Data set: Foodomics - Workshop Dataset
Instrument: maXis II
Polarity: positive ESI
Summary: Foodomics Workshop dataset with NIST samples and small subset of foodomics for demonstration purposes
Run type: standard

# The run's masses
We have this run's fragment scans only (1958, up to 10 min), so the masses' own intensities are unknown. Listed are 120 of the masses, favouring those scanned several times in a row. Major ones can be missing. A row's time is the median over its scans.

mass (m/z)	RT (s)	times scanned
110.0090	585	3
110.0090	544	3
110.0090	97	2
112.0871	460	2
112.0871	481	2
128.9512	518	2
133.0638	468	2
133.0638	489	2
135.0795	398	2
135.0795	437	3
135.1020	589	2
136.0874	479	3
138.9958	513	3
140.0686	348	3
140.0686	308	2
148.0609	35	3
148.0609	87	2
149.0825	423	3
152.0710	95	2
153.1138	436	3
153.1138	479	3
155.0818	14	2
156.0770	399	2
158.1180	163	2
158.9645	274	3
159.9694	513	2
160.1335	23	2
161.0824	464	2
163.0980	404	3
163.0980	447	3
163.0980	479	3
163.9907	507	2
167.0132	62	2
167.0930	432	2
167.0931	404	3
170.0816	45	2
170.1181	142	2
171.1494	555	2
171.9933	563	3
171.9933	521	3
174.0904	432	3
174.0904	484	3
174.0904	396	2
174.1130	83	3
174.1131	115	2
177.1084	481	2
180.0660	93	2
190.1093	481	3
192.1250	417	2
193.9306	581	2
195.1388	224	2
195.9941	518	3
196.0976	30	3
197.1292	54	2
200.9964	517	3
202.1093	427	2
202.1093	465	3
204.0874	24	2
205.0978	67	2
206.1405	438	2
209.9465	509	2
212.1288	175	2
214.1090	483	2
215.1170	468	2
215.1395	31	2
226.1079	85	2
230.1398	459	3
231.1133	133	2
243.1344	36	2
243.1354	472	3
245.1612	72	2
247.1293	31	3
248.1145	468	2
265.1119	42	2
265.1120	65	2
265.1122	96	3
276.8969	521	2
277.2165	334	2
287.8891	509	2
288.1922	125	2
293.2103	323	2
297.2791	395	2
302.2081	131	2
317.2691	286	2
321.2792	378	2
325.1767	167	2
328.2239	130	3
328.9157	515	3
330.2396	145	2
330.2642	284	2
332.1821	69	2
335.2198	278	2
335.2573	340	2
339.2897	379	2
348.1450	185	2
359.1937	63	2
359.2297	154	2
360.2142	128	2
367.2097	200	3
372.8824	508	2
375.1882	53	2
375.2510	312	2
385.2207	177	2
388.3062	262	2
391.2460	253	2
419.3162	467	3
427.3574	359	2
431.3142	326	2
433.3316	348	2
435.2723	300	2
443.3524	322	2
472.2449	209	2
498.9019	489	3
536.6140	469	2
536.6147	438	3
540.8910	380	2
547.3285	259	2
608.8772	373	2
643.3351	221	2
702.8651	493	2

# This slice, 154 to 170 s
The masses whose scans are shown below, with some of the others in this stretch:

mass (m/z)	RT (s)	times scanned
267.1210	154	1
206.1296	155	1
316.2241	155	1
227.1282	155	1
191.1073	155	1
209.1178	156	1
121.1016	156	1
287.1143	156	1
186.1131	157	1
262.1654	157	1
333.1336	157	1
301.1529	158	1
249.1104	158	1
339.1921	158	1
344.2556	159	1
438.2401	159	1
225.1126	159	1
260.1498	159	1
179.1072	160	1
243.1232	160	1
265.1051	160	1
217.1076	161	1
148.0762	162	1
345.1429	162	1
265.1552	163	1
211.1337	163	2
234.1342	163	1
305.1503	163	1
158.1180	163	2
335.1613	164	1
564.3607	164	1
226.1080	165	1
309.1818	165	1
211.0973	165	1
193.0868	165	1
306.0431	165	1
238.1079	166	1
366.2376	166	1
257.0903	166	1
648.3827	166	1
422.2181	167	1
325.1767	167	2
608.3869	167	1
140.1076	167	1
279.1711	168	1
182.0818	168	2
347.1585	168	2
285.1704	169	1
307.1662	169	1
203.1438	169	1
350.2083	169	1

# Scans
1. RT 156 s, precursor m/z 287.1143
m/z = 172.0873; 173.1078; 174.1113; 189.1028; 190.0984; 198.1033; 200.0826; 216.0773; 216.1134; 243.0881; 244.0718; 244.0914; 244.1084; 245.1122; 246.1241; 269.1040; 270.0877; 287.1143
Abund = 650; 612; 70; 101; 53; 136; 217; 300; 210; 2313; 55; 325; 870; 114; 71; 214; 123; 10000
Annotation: Likely 10-(2-hydroxyethyl)-7,8-dimethylbenzo[g]pteridine-2,4-dione, Cc1cc2nc3c(=O)[nH]c(=O)nc-3n(CCO)c2cc1C (C14H14N4O3, [M+H]+). Likely class: Pteridines and derivatives.
Peak formulas, by exact mass: 172.0873 = C10H10N3+; 173.1078 = C11H13N2+; 189.1028 = C11H13N2O+; 198.1033 = C12H12N3+; 200.0826 = C11H10N3O+; 216.0773 = C11H10N3O2+; 216.1134 = C12H14N3O+; 243.0881 = C12H11N4O2+; 244.1084 = C13H14N3O2+; 269.1040 = C14H13N4O2+; 270.0877 = C14H12N3O3+; 287.1143 = C14H15N4O3+ (precursor)
Ranked candidates for C14H14N4O3 [M+H]+: 0.75 10-(2-hydroxyethyl)-7,8-dimethylbenzo[g]pteridine-2,4-dione, Cc1cc2nc3c(=O)[nH]c(=O)nc-3n(CCO)c2cc1C; 0.25 something else

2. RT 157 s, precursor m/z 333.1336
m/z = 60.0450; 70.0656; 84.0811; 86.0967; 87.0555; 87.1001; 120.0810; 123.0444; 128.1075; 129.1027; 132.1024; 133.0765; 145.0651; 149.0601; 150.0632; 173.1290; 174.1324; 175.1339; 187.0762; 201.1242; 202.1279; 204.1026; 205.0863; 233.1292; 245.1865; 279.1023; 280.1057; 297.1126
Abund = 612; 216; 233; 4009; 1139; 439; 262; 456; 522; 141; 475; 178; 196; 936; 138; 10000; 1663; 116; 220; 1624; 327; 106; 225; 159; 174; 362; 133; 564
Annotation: Small ions: 173.1290 C8H17N2O2+, 128.1075 C7H14NO+, 87.0555 C3H7N2O+, 86.0967 C5H12N+, 60.0450 C2H6NO+. Often a marker: 86.0967 (leucine or isoleucine immonium); isomers are possible. Formula: undetermined. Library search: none.

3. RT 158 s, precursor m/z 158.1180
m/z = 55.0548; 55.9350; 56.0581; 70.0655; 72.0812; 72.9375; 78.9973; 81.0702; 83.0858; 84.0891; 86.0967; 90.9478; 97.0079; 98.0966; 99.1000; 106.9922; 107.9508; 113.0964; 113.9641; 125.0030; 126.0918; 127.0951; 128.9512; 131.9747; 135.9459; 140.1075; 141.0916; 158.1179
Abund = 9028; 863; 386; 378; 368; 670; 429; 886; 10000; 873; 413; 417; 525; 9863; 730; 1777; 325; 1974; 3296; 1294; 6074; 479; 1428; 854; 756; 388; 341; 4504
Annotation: Likely formula C8H15NO2 ([M+H]+, ion C8H16NO2+).
Peak formulas, by exact mass: 55.0548 = C4H7+; 81.0702 = C6H9+; 83.0858 = C6H11+; 86.0967 = C5H12N+; 98.0966 = C6H12N+; 113.0964 = C7H13O+; 126.0918 = C7H12NO+; 158.1179 = C8H16NO2+ (precursor)

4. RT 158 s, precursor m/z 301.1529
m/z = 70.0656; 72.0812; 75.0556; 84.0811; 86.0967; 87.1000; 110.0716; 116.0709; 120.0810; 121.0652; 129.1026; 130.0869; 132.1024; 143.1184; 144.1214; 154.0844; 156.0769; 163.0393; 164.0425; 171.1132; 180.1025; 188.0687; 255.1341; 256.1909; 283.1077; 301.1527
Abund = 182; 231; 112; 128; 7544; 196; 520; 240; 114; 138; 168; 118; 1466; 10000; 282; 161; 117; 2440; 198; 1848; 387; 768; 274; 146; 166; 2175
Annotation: Likely formula C15H22N2O3 ([M+Na]+, ion C15H22N2NaO3+). Likely class: Carboxylic acids and derivatives. Another ion of the same compound would help confirm this.
Peak formulas, by exact mass: 86.0967 = C5H12N+; 132.1024 = C6H14NO2+; 143.1184 = C7H15N2O+; 163.0393 = C9H7O3+; 171.1132 = C8H15N2O2+; 188.0687 = C9H11NNaO2+; 301.1527 = C15H22N2NaO3+ (precursor)

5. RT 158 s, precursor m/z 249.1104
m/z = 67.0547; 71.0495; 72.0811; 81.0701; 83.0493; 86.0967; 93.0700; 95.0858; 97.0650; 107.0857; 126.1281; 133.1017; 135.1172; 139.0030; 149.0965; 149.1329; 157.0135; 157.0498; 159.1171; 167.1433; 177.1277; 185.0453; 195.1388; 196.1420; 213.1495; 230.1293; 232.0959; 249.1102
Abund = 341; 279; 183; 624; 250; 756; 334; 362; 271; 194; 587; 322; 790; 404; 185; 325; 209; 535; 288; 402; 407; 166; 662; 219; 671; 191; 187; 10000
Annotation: Small ions: 149.1329 C11H17+, 149.0965 C10H13O+, 135.1172 C10H15+, 133.1017 C10H13+, 107.0857 C8H11+, 97.0650 C6H9O+, 95.0858 C7H11+, 93.0700 C7H9+, 86.0967 C5H12N+, 83.0493 C5H7O+, 81.0701 C6H9+, 72.0811 C4H10N+, 71.0495 C4H7O+, 67.0547 C5H7+. Often a marker: 86.0967 (leucine or isoleucine immonium); isomers are possible. Formula: undetermined. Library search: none.

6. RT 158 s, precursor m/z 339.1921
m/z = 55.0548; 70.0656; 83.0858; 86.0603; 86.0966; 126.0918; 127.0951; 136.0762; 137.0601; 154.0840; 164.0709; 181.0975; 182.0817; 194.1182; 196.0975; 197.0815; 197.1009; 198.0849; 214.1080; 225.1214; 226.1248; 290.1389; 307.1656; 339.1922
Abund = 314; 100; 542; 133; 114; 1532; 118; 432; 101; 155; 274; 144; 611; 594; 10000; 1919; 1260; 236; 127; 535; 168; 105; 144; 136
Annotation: Small ions: 126.0918 C7H12NO+, 83.0858 C6H11+. Tentative formulas, best first: C17H27N2O5+, score 0.32. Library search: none.

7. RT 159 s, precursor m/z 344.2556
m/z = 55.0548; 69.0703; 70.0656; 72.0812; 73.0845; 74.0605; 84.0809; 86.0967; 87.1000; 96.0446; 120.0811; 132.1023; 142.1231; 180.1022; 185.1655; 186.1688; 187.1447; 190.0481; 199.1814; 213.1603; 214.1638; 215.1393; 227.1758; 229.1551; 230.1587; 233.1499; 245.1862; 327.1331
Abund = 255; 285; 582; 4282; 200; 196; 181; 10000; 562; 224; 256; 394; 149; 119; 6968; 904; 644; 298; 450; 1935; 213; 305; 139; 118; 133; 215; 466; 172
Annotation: Likely formula C17H33N3O4 ([M+H]+, ion C17H34N3O4+). Likely class: Polypeptides.
Peak formulas, by exact mass: 70.0656 = C4H8N+; 72.0812 = C4H10N+; 86.0967 = C5H12N+; 185.1655 = C10H21N2O+; 187.1447 = C9H19N2O2+; 199.1814 = C11H23N2O+; 213.1603 = C11H21N2O2+; 245.1862 = C12H25N2O3+
Ranked candidates for C17H33N3O4 [M+H]+: 0.06 Val-Ile-Ile, CCC(C)C(NC(=O)C(NC(=O)C(N)C(C)C)C(C)CC)C(=O)O; 0.04 Val-Ile-Leu, CCC(C)C(NC(=O)C(N)C(C)C)C(=O)NC(CC(C)C)C(=O)O; 0.03 Val-Leu-Ile, CCC(C)C(NC(=O)C(CC(C)C)NC(=O)C(N)C(C)C)C(=O)O; 0.87 something else

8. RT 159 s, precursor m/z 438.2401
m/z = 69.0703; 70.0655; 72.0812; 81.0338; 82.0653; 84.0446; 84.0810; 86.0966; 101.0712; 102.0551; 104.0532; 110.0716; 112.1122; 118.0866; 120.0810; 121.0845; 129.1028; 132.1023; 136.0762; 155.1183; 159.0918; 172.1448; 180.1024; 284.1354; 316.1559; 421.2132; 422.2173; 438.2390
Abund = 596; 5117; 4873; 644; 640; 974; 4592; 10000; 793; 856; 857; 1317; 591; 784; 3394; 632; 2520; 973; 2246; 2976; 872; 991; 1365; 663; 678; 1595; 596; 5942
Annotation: Likely formula C25H31N3O4 ([M+H]+, ion C25H32N3O4+).
Peak formulas, by exact mass: 69.0703 = C5H9+; 70.0655 = C4H8N+; 72.0812 = C4H10N+; 81.0338 = C5H5O+; 82.0653 = C5H8N+; 84.0446 = C4H6NO+; 84.0810 = C5H10N+; 86.0966 = C5H12N+; 101.0712 = C4H9N2O+; 102.0551 = C4H8NO2+; 110.0716 = C5H8N3+; 112.1122 = C7H14N+; 118.0866 = C5H12NO2+; 120.0810 = C8H10N+; 129.1028 = C6H13N2O+; 132.1023 = C6H14NO2+; 136.0762 = C8H10NO+; 155.1183 = C8H15N2O+; 159.0918 = C10H11N2+; 172.1448 = C8H18N3O+; 180.1024 = C10H14NO2+; 316.1559 = C18H22NO4+; 421.2132 = C25H29N2O4+; 438.2390 = C25H32N3O4+ (precursor)
Ranked candidates for C25H31N3O4 [M+H]+: 0.25 Lunarine, O=C1CCC23C=CC(=O)NCCCCNCCCNC(=O)C=Cc4ccc(c2c4)OC3C1; 0.75 something else

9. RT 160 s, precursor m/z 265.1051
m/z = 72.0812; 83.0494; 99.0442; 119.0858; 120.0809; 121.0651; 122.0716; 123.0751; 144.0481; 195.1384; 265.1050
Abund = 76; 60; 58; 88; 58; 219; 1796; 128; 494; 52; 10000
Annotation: The ion is C12H18NaO5+. Another ion of the same compound would help confirm this.

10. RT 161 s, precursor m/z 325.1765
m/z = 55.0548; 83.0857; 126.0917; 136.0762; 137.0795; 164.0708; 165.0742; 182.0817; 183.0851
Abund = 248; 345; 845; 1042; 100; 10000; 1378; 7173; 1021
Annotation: Ion formula probably C16H25N2O5+. The call may need more than this one scan.
Peak formulas, by exact mass: 126.0917 = C7H12NO+; 136.0762 = C8H10NO+; 164.0708 = C9H10NO2+; 182.0817 = C9H12NO3+

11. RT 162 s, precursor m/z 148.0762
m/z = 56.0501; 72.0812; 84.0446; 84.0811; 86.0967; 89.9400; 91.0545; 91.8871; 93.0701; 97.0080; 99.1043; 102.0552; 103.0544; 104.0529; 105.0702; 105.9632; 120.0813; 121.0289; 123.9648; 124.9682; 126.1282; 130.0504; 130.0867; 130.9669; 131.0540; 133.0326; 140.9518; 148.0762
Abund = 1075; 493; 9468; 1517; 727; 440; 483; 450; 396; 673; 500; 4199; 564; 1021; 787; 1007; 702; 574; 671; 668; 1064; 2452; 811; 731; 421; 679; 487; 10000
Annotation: Ion formula probably C9H10NO+.

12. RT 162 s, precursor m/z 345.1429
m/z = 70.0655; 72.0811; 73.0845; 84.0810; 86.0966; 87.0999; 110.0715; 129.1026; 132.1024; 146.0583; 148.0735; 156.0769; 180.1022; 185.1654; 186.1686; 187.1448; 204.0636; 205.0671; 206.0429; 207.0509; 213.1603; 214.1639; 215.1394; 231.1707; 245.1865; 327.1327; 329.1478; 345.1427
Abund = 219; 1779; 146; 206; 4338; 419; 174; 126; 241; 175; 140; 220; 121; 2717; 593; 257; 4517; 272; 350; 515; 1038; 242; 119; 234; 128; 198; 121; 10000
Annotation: Small ions: 132.1024 C6H14NO2+, 86.0966 C5H12N+, 72.0811 C4H10N+. Often a marker: 86.0966 (leucine or isoleucine immonium); isomers are possible. Tentative formulas, best first: C16H22N2NaO5+, score 0.33. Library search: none.

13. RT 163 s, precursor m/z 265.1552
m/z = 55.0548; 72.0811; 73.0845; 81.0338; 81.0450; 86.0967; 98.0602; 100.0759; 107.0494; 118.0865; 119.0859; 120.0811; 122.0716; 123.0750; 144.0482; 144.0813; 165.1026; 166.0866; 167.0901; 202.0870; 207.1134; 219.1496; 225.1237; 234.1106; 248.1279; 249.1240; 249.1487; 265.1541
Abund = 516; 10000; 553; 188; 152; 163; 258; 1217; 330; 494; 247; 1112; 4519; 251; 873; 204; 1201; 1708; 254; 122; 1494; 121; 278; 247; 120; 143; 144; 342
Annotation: [M+H]+ of C14H20N2O3; a weak lead is Valylphenylalanine, CC(C)C(N)C(=O)NC(Cc1ccccc1)C(=O)O or something close to it. Likely class: Carboxylic acids and derivatives.
Peak formulas, by exact mass: 55.0548 = C4H7+; 72.0811 = C4H10N+; 100.0759 = C5H10NO+; 118.0865 = C5H12NO2+; 120.0811 = C8H10N+; 165.1026 = C9H13N2O+; 166.0866 = C9H12NO2+; 207.1134 = C11H15N2O2+; 265.1541 = C14H21N2O3+ (precursor)
Ranked candidates for C14H20N2O3 [M+H]+: 0.10 Valylphenylalanine, CC(C)C(N)C(=O)NC(Cc1ccccc1)C(=O)O; 0.90 something else

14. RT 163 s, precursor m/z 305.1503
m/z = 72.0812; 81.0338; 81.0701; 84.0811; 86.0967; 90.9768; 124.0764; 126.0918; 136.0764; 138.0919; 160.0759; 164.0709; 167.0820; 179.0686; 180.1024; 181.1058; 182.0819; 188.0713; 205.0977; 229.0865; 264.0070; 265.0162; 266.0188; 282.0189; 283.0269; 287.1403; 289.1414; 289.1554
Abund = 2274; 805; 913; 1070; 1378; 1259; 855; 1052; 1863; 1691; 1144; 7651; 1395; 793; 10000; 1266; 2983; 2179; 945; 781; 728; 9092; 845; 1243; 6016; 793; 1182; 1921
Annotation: Small ions: 167.0820 C8H11N2O2+, 138.0919 C8H12NO+, 136.0764 C8H10NO+, 126.0918 C7H12NO+, 124.0764 C7H10NO+, 86.0967 C5H12N+, 84.0811 C5H10N+, 81.0701 C6H9+, 81.0338 C5H5O+, 72.0812 C4H10N+. Often a marker: 136.0764 (tyrosine immonium); isomers are possible. Formula: undetermined. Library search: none.

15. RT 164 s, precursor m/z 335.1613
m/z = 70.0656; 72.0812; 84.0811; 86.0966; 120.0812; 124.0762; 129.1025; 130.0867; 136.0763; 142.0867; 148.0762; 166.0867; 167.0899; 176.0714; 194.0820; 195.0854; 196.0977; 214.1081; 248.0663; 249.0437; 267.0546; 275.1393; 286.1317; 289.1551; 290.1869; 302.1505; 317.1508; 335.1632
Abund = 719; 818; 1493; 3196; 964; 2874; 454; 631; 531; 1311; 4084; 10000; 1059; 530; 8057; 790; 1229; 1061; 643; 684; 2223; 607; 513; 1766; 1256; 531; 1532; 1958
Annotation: Likely formula C17H22N2O5 ([M+H]+, ion C17H23N2O5+).
Peak formulas, by exact mass: 70.0656 = C4H8N+; 72.0812 = C4H10N+; 84.0811 = C5H10N+; 86.0966 = C5H12N+; 120.0812 = C8H10N+; 124.0762 = C7H10NO+; 129.1025 = C6H13N2O+; 130.0867 = C6H12NO2+; 136.0763 = C8H10NO+; 142.0867 = C7H12NO2+; 148.0762 = C9H10NO+; 166.0867 = C9H12NO2+; 176.0714 = C10H10NO2+; 194.0820 = C10H12NO3+; 196.0977 = C10H14NO3+; 214.1081 = C10H16NO4+; 275.1393 = C15H19N2O3+; 289.1551 = C16H21N2O3+; 317.1508 = C17H21N2O4+; 335.1632 = C17H23N2O5+ (precursor)

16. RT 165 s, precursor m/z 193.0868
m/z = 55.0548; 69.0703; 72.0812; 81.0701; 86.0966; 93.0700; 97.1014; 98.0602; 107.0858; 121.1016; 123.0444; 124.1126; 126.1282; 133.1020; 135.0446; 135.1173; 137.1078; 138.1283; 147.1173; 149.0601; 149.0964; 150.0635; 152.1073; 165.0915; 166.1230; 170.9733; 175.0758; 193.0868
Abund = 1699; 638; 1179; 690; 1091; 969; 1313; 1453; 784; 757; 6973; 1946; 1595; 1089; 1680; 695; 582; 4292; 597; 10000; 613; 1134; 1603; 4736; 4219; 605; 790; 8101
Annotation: Mass differences fit CO to 165.0915. Small ions: 149.0964 C10H13O+, 133.1020 C10H13+, 126.1282 C8H16N+, 123.0444 C7H7O2+, 121.1016 C9H13+, 107.0858 C8H11+, 98.0602 C5H8NO+, 93.0700 C7H9+, 86.0966 C5H12N+, 81.0701 C6H9+, 72.0812 C4H10N+, 69.0703 C5H9+, 55.0548 C4H7+. Formula: undetermined. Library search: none.

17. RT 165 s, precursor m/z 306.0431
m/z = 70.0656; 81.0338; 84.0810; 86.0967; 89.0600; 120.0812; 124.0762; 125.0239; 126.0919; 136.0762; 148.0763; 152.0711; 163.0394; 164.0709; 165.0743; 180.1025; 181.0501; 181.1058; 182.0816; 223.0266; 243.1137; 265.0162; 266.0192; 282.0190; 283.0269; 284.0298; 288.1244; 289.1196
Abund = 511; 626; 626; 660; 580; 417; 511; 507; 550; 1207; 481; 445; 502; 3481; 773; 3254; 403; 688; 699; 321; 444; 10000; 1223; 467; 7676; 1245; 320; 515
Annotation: Small ions: 136.0762 C8H10NO+, 125.0239 C6H5O3+, 89.0600 C4H9O2+, 86.0967 C5H12N+, 84.0810 C5H10N+, 81.0338 C5H5O+, 70.0656 C4H8N+. Formula: undetermined. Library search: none.

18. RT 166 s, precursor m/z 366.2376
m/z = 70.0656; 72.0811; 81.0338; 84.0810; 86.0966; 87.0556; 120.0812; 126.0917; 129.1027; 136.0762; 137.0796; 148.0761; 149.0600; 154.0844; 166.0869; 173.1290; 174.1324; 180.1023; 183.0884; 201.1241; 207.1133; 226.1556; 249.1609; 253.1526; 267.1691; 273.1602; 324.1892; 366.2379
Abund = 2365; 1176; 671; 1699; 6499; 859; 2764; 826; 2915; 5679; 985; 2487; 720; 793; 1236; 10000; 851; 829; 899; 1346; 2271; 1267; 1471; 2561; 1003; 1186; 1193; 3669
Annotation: Small ions: 173.1290 C8H17N2O2+, 166.0869 C9H12NO2+, 136.0762 C8H10NO+, 129.1027 C6H13N2O+, 126.0917 C7H12NO+, 120.0812 C8H10N+, 87.0556 C3H7N2O+, 86.0966 C5H12N+, 84.0810 C5H10N+, 81.0338 C5H5O+, 72.0811 C4H10N+, 70.0656 C4H8N+. Often a marker: 136.0762 (tyrosine immonium), 120.0812 (phenylalanine immonium), 86.0966 (leucine or isoleucine immonium); isomers are possible. Formula: undetermined. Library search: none.

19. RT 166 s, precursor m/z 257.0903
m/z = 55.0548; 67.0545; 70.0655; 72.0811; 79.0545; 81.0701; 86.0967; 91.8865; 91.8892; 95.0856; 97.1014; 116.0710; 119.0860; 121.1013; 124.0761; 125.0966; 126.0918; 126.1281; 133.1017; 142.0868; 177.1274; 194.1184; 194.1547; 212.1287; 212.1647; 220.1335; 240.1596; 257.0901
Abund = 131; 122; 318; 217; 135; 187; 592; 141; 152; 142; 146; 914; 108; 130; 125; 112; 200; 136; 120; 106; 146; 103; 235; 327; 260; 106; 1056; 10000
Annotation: Mass differences fit C2H8NO4P to 116.0710. Small ions: 142.0868 C7H12NO2+, 133.1017 C10H13+, 126.0918 C7H12NO+, 125.0966 C8H13O+, 124.0761 C7H10NO+, 121.1013 C9H13+, 119.0860 C9H11+, 116.0710 C5H10NO2+, 95.0856 C7H11+, 86.0967 C5H12N+, 81.0701 C6H9+, 79.0545 C6H7+, 72.0811 C4H10N+, 70.0655 C4H8N+, 67.0545 C5H7+, 55.0548 C4H7+. Often a marker: 86.0967 (leucine or isoleucine immonium), 70.0655 (proline immonium); isomers are possible. Formula: undetermined. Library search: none.

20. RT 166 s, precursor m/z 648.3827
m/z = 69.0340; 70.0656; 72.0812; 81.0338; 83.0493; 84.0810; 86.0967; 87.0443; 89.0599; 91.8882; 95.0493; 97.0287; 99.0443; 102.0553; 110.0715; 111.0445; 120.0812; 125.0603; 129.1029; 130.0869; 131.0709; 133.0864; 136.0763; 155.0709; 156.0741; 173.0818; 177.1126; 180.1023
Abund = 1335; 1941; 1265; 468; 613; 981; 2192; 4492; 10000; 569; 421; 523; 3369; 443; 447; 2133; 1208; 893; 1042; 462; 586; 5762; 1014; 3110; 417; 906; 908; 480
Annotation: Ion formula probably C28H58NO15+.
Peak formulas, by exact mass: 69.0340 = C4H5O+; 81.0338 = C5H5O+; 83.0493 = C5H7O+; 87.0443 = C4H7O2+; 89.0599 = C4H9O2+; 95.0493 = C6H7O+; 97.0287 = C5H5O2+; 99.0443 = C5H7O2+; 111.0445 = C6H7O2+; 125.0603 = C7H9O2+; 131.0709 = C6H11O3+; 133.0864 = C6H13O3+; 155.0709 = C8H11O3+; 173.0818 = C8H13O4+; 177.1126 = C8H17O4+; 180.1023 = C10H14NO2+

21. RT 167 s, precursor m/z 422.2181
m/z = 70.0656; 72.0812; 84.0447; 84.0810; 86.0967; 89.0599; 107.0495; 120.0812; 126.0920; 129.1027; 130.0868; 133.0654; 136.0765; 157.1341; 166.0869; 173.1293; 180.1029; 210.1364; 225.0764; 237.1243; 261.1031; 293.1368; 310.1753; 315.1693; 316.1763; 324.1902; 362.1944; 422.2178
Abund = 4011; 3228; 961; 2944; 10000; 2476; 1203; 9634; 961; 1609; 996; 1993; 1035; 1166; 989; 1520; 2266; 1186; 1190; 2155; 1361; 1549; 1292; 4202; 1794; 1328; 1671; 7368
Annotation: Small ions: 173.1293 C8H17N2O2+, 166.0869 C9H12NO2+, 157.1341 C8H17N2O+, 136.0765 C8H10NO+, 130.0868 C6H12NO2+, 129.1027 C6H13N2O+, 126.0920 C7H12NO+, 120.0812 C8H10N+, 107.0495 C7H7O+, 89.0599 C4H9O2+, 86.0967 C5H12N+, 84.0810 C5H10N+, 84.0447 C4H6NO+, 72.0812 C4H10N+, 70.0656 C4H8N+. Often a marker: 120.0812 (phenylalanine immonium), 89.0599 (polyethylene glycol unit), 86.0967 (leucine or isoleucine immonium); isomers are possible. Formula: undetermined. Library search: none.

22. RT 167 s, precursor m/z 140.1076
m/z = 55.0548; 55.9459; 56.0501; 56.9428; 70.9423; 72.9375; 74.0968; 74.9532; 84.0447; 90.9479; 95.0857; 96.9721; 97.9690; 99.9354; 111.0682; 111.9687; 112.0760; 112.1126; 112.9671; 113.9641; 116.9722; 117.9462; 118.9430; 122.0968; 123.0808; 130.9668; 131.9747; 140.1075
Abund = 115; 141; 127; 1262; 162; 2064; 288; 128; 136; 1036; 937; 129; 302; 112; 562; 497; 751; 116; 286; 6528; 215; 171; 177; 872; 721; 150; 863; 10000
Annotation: Elutes with scan 3, and the two masses fit one molecule, C8H15NO2, as [M+H]+ there and [M+H-H2O]+ here. The ion is then C8H14NO+.

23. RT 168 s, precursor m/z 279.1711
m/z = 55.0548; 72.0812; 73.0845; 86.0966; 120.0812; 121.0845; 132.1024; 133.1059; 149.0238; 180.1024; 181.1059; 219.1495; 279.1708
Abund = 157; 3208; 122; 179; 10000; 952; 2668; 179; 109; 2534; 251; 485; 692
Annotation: Likely formula C15H22N2O3 ([M+H]+, ion C15H23N2O3+). Likely class: Carboxylic acids and derivatives.
Peak formulas, by exact mass: 72.0812 = C4H10N+; 120.0812 = C8H10N+; 132.1024 = C6H14NO2+; 180.1024 = C10H14NO2+; 219.1495 = C13H19N2O+; 279.1708 = C15H23N2O3+ (precursor)
Ranked candidates for C15H22N2O3 [M+H]+: 0.20 COC(=O)C(Cc1ccccc1)NC(=O)C(N)C(C)C; 0.80 something else

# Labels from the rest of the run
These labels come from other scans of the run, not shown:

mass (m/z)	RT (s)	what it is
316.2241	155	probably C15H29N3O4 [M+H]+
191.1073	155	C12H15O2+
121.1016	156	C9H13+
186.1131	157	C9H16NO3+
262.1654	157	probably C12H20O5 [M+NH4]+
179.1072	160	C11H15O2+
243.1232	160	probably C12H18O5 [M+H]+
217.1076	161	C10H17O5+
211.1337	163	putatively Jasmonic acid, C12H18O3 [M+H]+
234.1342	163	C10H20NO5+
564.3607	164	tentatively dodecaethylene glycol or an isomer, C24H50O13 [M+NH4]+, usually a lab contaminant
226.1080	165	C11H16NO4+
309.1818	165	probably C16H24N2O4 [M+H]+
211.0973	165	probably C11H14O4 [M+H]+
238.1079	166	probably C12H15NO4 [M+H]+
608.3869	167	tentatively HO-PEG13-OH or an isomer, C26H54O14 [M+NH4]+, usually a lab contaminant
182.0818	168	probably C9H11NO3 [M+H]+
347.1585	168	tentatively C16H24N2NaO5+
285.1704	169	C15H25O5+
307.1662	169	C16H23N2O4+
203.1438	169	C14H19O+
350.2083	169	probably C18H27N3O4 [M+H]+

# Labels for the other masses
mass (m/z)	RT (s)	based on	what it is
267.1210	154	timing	probably [M+Na]+ of the molecule that gives 262.1654 (C12H20O5)
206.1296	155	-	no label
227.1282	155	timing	probably [M+H-H2O]+ of the molecule that gives 262.1654 (C12H20O5)
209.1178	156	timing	probably [M+H-2H2O]+ of the molecule that gives 262.1654 (C12H20O5)
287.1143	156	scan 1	likely 10-(2-hydroxyethyl)-7,8-dimethylbenzo[g]pteridine-2,4-dione, C14H14N4O3 [M+H]+
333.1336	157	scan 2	no label
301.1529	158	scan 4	probably C15H22N2O3 [M+Na]+
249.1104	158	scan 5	no label
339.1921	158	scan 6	no label
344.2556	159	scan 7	probably C17H33N3O4 [M+H]+
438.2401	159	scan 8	probably C25H31N3O4 [M+H]+
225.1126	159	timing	probably [M+H-H2O]+ of the molecule that gives 243.1232 (C12H18O5)
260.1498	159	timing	probably [M+NH4]+ of the molecule that gives 243.1232 (C12H18O5)
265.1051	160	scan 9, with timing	probably [M+Na]+ of the molecule that gives 243.1232 (C12H18O5)
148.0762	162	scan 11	tentatively C9H10NO+
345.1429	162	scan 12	no label
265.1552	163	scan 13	tentatively Valylphenylalanine or an isomer, C14H20N2O3 [M+H]+
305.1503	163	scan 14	no label
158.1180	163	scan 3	probably C8H15NO2 [M+H]+
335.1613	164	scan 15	probably C17H22N2O5 [M+H]+
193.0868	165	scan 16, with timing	probably [M+H-H2O]+ of the molecule that gives 211.0973 (C11H14O4)
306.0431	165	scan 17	no label
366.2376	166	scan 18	no label
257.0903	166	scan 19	no label
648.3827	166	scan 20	tentatively C28H58NO15+
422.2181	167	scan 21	no label
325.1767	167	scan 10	tentatively C16H25N2O5+
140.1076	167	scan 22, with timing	probably [M+H-H2O]+ of the molecule that gives 158.1180 (C8H15NO2)
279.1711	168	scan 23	probably C15H22N2O3 [M+H]+

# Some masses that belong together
- At 157 s, 4 masses probably come from one molecule, C12H20O5: 262.1654 [M+NH4]+, 267.1210 [M+Na]+, 227.1282 [M+H-H2O]+ and 209.1178 [M+H-2H2O]+.
- At 160 s, 4 masses probably come from one molecule, C12H18O5: 243.1232 [M+H]+, 265.1051 [M+Na]+, 260.1498 [M+NH4]+ and 225.1126 [M+H-H2O]+.
- At 163 s, 2 masses probably come from one molecule, C8H15NO2: 158.1180 [M+H]+ and 140.1076 [M+H-H2O]+.
- At 165 s, 2 masses probably come from one molecule, C11H14O4: 211.0973 [M+H]+ and 193.0868 [M+H-H2O]+.